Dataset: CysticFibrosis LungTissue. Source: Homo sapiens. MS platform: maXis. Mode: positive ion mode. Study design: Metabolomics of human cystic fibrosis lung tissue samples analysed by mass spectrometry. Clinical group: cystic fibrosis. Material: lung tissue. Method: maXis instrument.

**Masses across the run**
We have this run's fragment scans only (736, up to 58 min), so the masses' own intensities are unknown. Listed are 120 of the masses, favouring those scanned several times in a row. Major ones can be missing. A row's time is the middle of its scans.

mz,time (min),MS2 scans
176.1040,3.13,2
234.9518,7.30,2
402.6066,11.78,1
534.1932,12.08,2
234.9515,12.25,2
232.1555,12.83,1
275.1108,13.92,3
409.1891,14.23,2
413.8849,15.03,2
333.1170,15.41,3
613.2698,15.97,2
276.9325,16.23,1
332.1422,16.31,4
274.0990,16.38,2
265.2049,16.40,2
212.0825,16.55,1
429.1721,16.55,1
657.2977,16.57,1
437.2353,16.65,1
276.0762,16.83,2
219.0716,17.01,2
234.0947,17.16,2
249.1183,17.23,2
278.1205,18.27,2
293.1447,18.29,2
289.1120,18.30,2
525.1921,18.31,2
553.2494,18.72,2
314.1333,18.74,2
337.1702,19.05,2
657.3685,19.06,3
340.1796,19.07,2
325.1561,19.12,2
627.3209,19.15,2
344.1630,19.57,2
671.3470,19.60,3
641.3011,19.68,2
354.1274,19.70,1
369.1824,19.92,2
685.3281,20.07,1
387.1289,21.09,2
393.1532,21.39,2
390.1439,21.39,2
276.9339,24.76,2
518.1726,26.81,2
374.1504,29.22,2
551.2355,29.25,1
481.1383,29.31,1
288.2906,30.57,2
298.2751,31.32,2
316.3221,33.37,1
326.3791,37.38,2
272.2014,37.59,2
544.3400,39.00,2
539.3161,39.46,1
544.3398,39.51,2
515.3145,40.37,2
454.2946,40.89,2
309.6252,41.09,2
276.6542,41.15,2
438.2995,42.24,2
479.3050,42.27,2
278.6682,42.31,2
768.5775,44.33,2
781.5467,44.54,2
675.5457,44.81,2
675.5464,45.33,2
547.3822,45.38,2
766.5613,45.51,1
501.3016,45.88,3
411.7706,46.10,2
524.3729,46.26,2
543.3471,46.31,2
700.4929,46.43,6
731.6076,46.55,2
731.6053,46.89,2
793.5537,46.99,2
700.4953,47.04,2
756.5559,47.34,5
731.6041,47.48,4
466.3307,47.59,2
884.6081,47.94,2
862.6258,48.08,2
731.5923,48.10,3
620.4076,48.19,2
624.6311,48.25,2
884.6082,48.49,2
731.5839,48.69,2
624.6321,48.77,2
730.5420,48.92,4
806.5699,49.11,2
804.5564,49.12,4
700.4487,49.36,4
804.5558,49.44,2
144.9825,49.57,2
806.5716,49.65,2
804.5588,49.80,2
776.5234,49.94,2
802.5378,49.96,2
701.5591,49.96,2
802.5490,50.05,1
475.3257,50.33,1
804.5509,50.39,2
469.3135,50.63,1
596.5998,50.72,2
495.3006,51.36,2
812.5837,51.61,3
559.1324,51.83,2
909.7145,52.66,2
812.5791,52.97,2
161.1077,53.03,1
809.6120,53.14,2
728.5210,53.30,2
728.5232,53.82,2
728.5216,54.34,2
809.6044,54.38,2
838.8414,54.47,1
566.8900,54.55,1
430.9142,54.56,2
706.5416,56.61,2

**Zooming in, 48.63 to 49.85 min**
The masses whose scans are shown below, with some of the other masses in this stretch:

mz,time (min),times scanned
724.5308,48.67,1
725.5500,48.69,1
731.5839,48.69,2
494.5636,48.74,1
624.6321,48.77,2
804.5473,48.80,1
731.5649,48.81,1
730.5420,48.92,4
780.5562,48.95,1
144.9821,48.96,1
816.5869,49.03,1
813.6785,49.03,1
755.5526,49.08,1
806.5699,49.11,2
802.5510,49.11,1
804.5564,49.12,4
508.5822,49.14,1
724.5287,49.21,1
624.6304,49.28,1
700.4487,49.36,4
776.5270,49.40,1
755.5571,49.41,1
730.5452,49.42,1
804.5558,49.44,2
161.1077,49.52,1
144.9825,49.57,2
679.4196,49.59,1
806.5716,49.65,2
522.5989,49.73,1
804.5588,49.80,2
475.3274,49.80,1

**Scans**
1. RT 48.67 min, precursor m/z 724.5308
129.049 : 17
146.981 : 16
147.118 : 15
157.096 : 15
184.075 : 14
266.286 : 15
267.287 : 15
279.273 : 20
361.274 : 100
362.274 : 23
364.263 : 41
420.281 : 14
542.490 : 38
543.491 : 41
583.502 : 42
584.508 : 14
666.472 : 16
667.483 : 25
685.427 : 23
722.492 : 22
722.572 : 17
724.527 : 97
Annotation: Ion formula probably C41H75NO7P+. Likely class: Glycerophospholipids.
Assigned peaks: 147.118 C11H15+; 266.286 C18H36N+; 361.274 C23H37O3+; 724.527 precursor

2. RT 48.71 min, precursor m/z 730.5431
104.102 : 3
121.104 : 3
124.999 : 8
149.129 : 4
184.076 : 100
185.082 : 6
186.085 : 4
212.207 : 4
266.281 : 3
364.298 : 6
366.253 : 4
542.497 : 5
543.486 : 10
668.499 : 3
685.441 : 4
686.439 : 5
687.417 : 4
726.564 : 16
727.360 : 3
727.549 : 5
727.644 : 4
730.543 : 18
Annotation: C40H77NO8P+; most likely C40H76NO8P as [M+H]+. No structure assigned. Likely class: Glycerophospholipids.
Assigned peaks: 124.999 C2H6O4P+; 184.076 C12H10NO+; 542.497 C36H64NO2+; 730.543 precursor

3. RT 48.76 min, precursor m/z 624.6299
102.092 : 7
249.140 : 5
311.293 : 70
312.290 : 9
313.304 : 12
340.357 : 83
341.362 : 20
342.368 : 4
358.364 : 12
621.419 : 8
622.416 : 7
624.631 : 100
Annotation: Tentatively 2-[2-hydroxyethyl(octadecyl)amino]ethyl octadecanoate, CCCCCCCCCCCCCCCCCCN(CCO)CCOC(=O)CCCCCCCCCCCCCCCCC or a related isomer (C40H81NO3, [M+H]+). Likely class: Fatty Acyls. This scan alone may not settle the call.
Assigned peaks: 102.092 C5H12NO+; 311.293 C20H39O2+; 312.290 C19H38NO2+; 340.357 C22H46NO+; 624.631 precursor

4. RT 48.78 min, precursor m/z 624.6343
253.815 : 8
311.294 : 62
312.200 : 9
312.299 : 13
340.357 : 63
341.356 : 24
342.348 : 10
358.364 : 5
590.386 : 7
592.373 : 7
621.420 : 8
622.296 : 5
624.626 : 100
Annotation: Tentatively 2-[2-hydroxyethyl(octadecyl)amino]ethyl octadecanoate, CCCCCCCCCCCCCCCCCCN(CCO)CCOC(=O)CCCCCCCCCCCCCCCCC or a related isomer (C40H81NO3, [M+H]+). Likely class: Fatty Acyls.
Assigned peaks: 311.294 C20H39O2+; 340.357 C22H46NO+; 624.626 precursor
Possible structures for C40H81NO3 [M+H]+ (probability): 2-[2-hydroxyethyl(octadecyl)amino]ethyl octadecanoate, CCCCCCCCCCCCCCCCCCN(CCO)CCOC(=O)CCCCCCCCCCCCCCCCC (0.39); something else (0.61)

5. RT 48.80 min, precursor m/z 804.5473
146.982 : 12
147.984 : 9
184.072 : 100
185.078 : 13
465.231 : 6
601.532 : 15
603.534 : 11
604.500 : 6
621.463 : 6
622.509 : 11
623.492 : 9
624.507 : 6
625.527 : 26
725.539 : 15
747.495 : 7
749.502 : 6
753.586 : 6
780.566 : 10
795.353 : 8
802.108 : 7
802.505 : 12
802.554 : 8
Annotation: Ion formula probably C46H79NO8P+.
Assigned peaks: 146.982 C4H4O4P+; 184.072 C5H15NO4P+; 747.495 C43H72O8P+ (loss of C3H7N)

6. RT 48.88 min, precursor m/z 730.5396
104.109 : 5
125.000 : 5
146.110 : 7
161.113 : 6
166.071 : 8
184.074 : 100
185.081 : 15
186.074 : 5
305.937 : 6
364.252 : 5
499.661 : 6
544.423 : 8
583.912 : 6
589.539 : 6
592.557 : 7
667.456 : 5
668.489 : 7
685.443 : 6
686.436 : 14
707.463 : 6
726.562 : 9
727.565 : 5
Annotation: C40H77NO8P+; most likely C40H76NO8P as [M+H]+. No structure assigned. Likely class: Glycerophospholipids.
Assigned peaks: 125.000 C2H6O4P+; 166.071 C5H12NO5+; 184.074 C5H15NO4P+; 185.081 C9H13O4+

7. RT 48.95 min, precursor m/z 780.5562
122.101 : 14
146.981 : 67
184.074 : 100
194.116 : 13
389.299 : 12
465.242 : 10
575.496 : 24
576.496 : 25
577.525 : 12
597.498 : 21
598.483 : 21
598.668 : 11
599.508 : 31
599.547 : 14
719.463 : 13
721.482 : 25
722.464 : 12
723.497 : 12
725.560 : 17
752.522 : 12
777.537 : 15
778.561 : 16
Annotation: Likely the lipid PC 36:5 (C44H78NO8P, [M+H]+).
Assigned peaks: 194.116 C11H16NO2+; 465.242 C25H38O6P+; 577.525 C37H69O4+; 599.508 C39H67O4+; 721.482 C41H70O8P+ (loss of C3H9N); 723.497 C41H72O8P+ (loss of C3H7N); 752.522 C42H75NO8P+ (loss of C2H4)

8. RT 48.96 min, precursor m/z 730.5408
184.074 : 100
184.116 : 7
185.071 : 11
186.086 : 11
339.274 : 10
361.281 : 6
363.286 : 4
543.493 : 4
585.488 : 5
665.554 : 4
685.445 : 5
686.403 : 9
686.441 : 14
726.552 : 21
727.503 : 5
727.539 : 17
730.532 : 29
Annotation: C40H77NO8P+; most likely C40H76NO8P as [M+H]+. No structure assigned.
Assigned peaks: 585.488 C38H65O4+; 730.532 precursor

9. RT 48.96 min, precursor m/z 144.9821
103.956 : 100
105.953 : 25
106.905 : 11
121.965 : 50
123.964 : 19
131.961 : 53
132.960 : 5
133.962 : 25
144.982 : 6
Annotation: Reads as inorganic or metal-containing ion.

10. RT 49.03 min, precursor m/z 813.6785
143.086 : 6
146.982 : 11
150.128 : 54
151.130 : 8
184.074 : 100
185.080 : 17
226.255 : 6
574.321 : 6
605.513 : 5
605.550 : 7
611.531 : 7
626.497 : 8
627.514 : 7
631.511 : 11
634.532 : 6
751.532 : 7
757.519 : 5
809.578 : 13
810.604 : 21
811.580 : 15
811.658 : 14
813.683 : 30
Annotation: Ion formula probably C47H94N2O6P+.
Assigned peaks: 143.086 C11H11+; 150.128 C10H16N+; 226.255 C15H32N+; 626.497 C36H69NO5P+; 627.514 C37H72O5P+; 813.683 precursor

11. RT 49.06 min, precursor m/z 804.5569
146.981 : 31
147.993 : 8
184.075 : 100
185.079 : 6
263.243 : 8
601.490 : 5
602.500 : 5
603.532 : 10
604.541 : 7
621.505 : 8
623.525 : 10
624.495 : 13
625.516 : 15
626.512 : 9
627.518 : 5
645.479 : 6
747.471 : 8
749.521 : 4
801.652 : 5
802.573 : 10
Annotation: C46H79NO8P+; most likely C46H78NO8P as [M+H]+. No structure assigned. This scan alone may not settle the call.

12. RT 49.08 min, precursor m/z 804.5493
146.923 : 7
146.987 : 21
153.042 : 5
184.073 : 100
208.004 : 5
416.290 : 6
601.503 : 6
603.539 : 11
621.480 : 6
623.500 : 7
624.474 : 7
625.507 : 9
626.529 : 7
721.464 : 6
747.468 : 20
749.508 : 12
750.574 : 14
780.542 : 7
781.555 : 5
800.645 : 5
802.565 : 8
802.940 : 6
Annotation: C46H79NO8P+; most likely C46H78NO8P as [M+H]+. No structure assigned. Likely class: Glycerophospholipids.
Assigned peaks: 184.073 C5H15NO4P+; 416.290 C22H43NO4P+; 603.539 C39H71O4+; 749.508 C43H74O8P+ (loss of C3H5N)

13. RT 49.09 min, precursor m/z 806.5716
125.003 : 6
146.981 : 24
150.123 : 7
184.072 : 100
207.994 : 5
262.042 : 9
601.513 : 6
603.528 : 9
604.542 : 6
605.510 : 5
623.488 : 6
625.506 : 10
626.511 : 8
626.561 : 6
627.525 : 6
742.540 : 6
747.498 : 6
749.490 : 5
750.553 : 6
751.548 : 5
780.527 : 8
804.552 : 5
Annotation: C46H81NO8P+; most likely C46H80NO8P as [M+H]+. No structure assigned. Likely class: Glycerophospholipids.
Assigned peaks: 184.072 C5H15NO4P+; 742.540 C41H77NO8P+ (loss of C5H4); 747.498 C43H72O8P+ (loss of C3H9N)

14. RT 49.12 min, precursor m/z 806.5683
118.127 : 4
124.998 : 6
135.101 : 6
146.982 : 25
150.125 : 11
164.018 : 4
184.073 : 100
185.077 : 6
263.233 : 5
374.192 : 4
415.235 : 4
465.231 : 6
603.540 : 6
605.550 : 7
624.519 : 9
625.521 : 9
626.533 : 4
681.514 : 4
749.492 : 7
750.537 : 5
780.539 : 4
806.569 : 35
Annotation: C46H81NO8P+; most likely C46H80NO8P as [M+H]+. No structure assigned. Likely class: Glycerophospholipids. This scan alone may not settle the call.
Assigned peaks: 135.101 C6H15O3+; 184.073 C5H15NO4P+; 603.540 C39H71O4+; 750.537 C43H77NO7P+ (loss of C3H4O); 806.569 precursor

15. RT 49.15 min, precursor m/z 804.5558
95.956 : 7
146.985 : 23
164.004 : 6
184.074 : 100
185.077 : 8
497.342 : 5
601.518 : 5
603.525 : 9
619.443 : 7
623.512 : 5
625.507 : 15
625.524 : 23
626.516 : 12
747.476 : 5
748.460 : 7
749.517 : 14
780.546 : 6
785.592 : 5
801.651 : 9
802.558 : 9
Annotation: A weak lead: PC 38:7, C46H78NO8P, [M+H]+. This scan alone may not settle the call.
Assigned peaks: 146.985 C4H4O4P+; 184.074 C5H15NO4P+; 497.342 C28H50O5P+; 749.517 C43H74O8P+ (loss of C3H5N)

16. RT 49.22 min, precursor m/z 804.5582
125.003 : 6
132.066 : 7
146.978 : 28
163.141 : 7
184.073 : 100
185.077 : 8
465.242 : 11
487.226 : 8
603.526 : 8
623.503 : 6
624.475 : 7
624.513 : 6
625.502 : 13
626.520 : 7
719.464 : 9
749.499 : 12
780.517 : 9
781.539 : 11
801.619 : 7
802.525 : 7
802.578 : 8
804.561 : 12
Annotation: C46H79NO8P+; most likely C46H78NO8P as [M+H]+. No structure assigned.
Assigned peaks: 132.066 C5H10NO3+; 184.073 C5H15NO4P+; 465.242 C25H38O6P+; 719.464 C41H68O8P+ (loss of C5H11N); 804.561 precursor

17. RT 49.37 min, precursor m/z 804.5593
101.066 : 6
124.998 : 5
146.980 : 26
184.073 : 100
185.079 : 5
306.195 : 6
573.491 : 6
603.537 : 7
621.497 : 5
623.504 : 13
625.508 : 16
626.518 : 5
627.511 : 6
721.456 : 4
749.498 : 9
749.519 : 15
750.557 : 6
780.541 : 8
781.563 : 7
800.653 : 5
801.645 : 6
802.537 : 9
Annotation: A weak lead: PC 38:7, C46H78NO8P, [M+H]+. This scan alone may not settle the call.
Assigned peaks: 184.073 C5H15NO4P+; 573.491 C37H65O4+; 603.537 C39H71O4+; 749.519 C43H74O8P+ (loss of C3H5N)

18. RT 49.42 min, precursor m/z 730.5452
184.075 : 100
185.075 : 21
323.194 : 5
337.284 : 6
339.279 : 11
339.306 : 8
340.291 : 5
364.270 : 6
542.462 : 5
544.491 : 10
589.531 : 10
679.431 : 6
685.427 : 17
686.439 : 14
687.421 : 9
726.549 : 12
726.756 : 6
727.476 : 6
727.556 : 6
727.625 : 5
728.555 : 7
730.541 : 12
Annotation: Ion formula probably C40H77NO8P+.
Assigned peaks: 337.284 C18H42O3P+; 339.306 C25H39+; 589.531 C35H74O4P+; 730.541 precursor

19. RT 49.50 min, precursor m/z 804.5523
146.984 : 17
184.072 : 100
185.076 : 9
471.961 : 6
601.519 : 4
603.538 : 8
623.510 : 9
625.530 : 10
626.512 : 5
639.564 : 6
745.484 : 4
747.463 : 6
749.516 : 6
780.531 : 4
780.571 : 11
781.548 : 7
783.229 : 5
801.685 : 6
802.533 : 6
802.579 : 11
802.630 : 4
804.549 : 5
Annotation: C46H79NO8P+; most likely C46H78NO8P as [M+H]+. No structure assigned. Likely class: Glycerophospholipids.
Assigned peaks: 146.984 C4H4O4P+; 184.072 C5H15NO4P+; 603.538 C39H71O4+; 745.484 C43H70O8P+ (loss of C3H9N); 749.516 C43H74O8P+ (loss of C3H5N); 804.549 precursor

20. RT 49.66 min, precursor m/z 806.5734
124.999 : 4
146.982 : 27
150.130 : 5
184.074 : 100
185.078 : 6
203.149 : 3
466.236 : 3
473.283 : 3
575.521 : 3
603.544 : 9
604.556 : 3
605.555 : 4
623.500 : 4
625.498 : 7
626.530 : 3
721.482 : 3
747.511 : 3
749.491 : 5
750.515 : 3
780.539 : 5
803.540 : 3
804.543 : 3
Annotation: Likely the lipid PC 38:6 (C46H80NO8P, [M+H]+).
Assigned peaks: 124.999 C2H6O4P+

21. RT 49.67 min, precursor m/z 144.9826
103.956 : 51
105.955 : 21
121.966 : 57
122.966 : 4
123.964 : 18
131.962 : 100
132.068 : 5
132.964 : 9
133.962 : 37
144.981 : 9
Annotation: Reads as inorganic or metal-containing ion.

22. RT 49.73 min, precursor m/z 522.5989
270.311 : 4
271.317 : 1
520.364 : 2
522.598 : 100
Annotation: Ion formula probably C36H76N+.

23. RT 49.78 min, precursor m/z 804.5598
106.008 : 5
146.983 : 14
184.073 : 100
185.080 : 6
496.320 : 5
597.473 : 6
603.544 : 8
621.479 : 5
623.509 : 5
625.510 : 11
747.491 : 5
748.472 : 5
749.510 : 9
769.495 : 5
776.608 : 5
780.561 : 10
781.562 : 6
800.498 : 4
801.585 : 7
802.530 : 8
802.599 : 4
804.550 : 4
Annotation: C46H79NO8P+; most likely C46H78NO8P as [M+H]+. No structure assigned. Likely class: Glycerophospholipids.
Assigned peaks: 146.983 C4H4O4P+; 184.073 C5H15NO4P+; 185.080 C9H13O4+; 496.320 C27H47NO5P+; 747.491 C43H72O8P+ (loss of C3H7N); 749.510 C43H74O8P+ (loss of C3H5N); 804.550 precursor

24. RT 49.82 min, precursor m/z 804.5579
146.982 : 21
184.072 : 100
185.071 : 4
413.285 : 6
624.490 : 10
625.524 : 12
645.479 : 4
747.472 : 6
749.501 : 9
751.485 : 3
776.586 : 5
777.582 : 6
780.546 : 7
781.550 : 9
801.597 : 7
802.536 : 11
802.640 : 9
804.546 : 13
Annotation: Likely the lipid PC 38:7 (C46H78NO8P, [M+H]+).
Assigned peaks: 184.072 C5H15NO4P+; 804.546 precursor

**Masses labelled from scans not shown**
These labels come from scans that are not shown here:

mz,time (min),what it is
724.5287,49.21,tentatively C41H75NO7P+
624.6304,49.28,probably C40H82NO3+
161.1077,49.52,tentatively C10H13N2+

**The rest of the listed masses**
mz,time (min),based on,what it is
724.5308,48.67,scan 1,tentatively C41H75NO7P+
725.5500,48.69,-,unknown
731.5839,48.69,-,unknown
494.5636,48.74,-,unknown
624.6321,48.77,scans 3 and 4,"tentatively 2-[2-hydroxyethyl(octadecyl)amino]ethyl octadecanoate or an isomer, C40H81NO3 [M+H]+, usually a lab contaminant"
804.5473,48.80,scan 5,tentatively C46H79NO8P+
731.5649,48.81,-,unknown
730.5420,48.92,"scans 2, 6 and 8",probably C40H76NO8P [M+H]+
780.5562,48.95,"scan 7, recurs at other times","likely PC 36:5, C44H78NO8P [M+H]+ (perhaps background, or a peak's tail)"
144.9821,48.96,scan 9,probably an inorganic or metal-containing ion
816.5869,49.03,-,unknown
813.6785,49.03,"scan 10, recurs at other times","tentatively C47H94N2O6P+ (perhaps background, or a peak's tail)"
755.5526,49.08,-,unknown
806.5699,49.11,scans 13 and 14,probably C46H80NO8P [M+H]+
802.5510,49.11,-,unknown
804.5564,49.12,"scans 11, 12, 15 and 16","tentatively PC 38:7, C46H78NO8P [M+H]+"
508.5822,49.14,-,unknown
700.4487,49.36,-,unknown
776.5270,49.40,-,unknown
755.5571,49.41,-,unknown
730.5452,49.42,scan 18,tentatively C40H77NO8P+
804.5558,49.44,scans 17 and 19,"tentatively PC 38:7, C46H78NO8P [M+H]+"
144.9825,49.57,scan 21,probably an inorganic or metal-containing ion
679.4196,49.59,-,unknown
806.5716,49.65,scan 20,"likely PC 38:6, C46H80NO8P [M+H]+"
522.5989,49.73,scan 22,tentatively C36H76N+
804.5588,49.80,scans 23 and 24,"likely PC 38:7, C46H78NO8P [M+H]+"
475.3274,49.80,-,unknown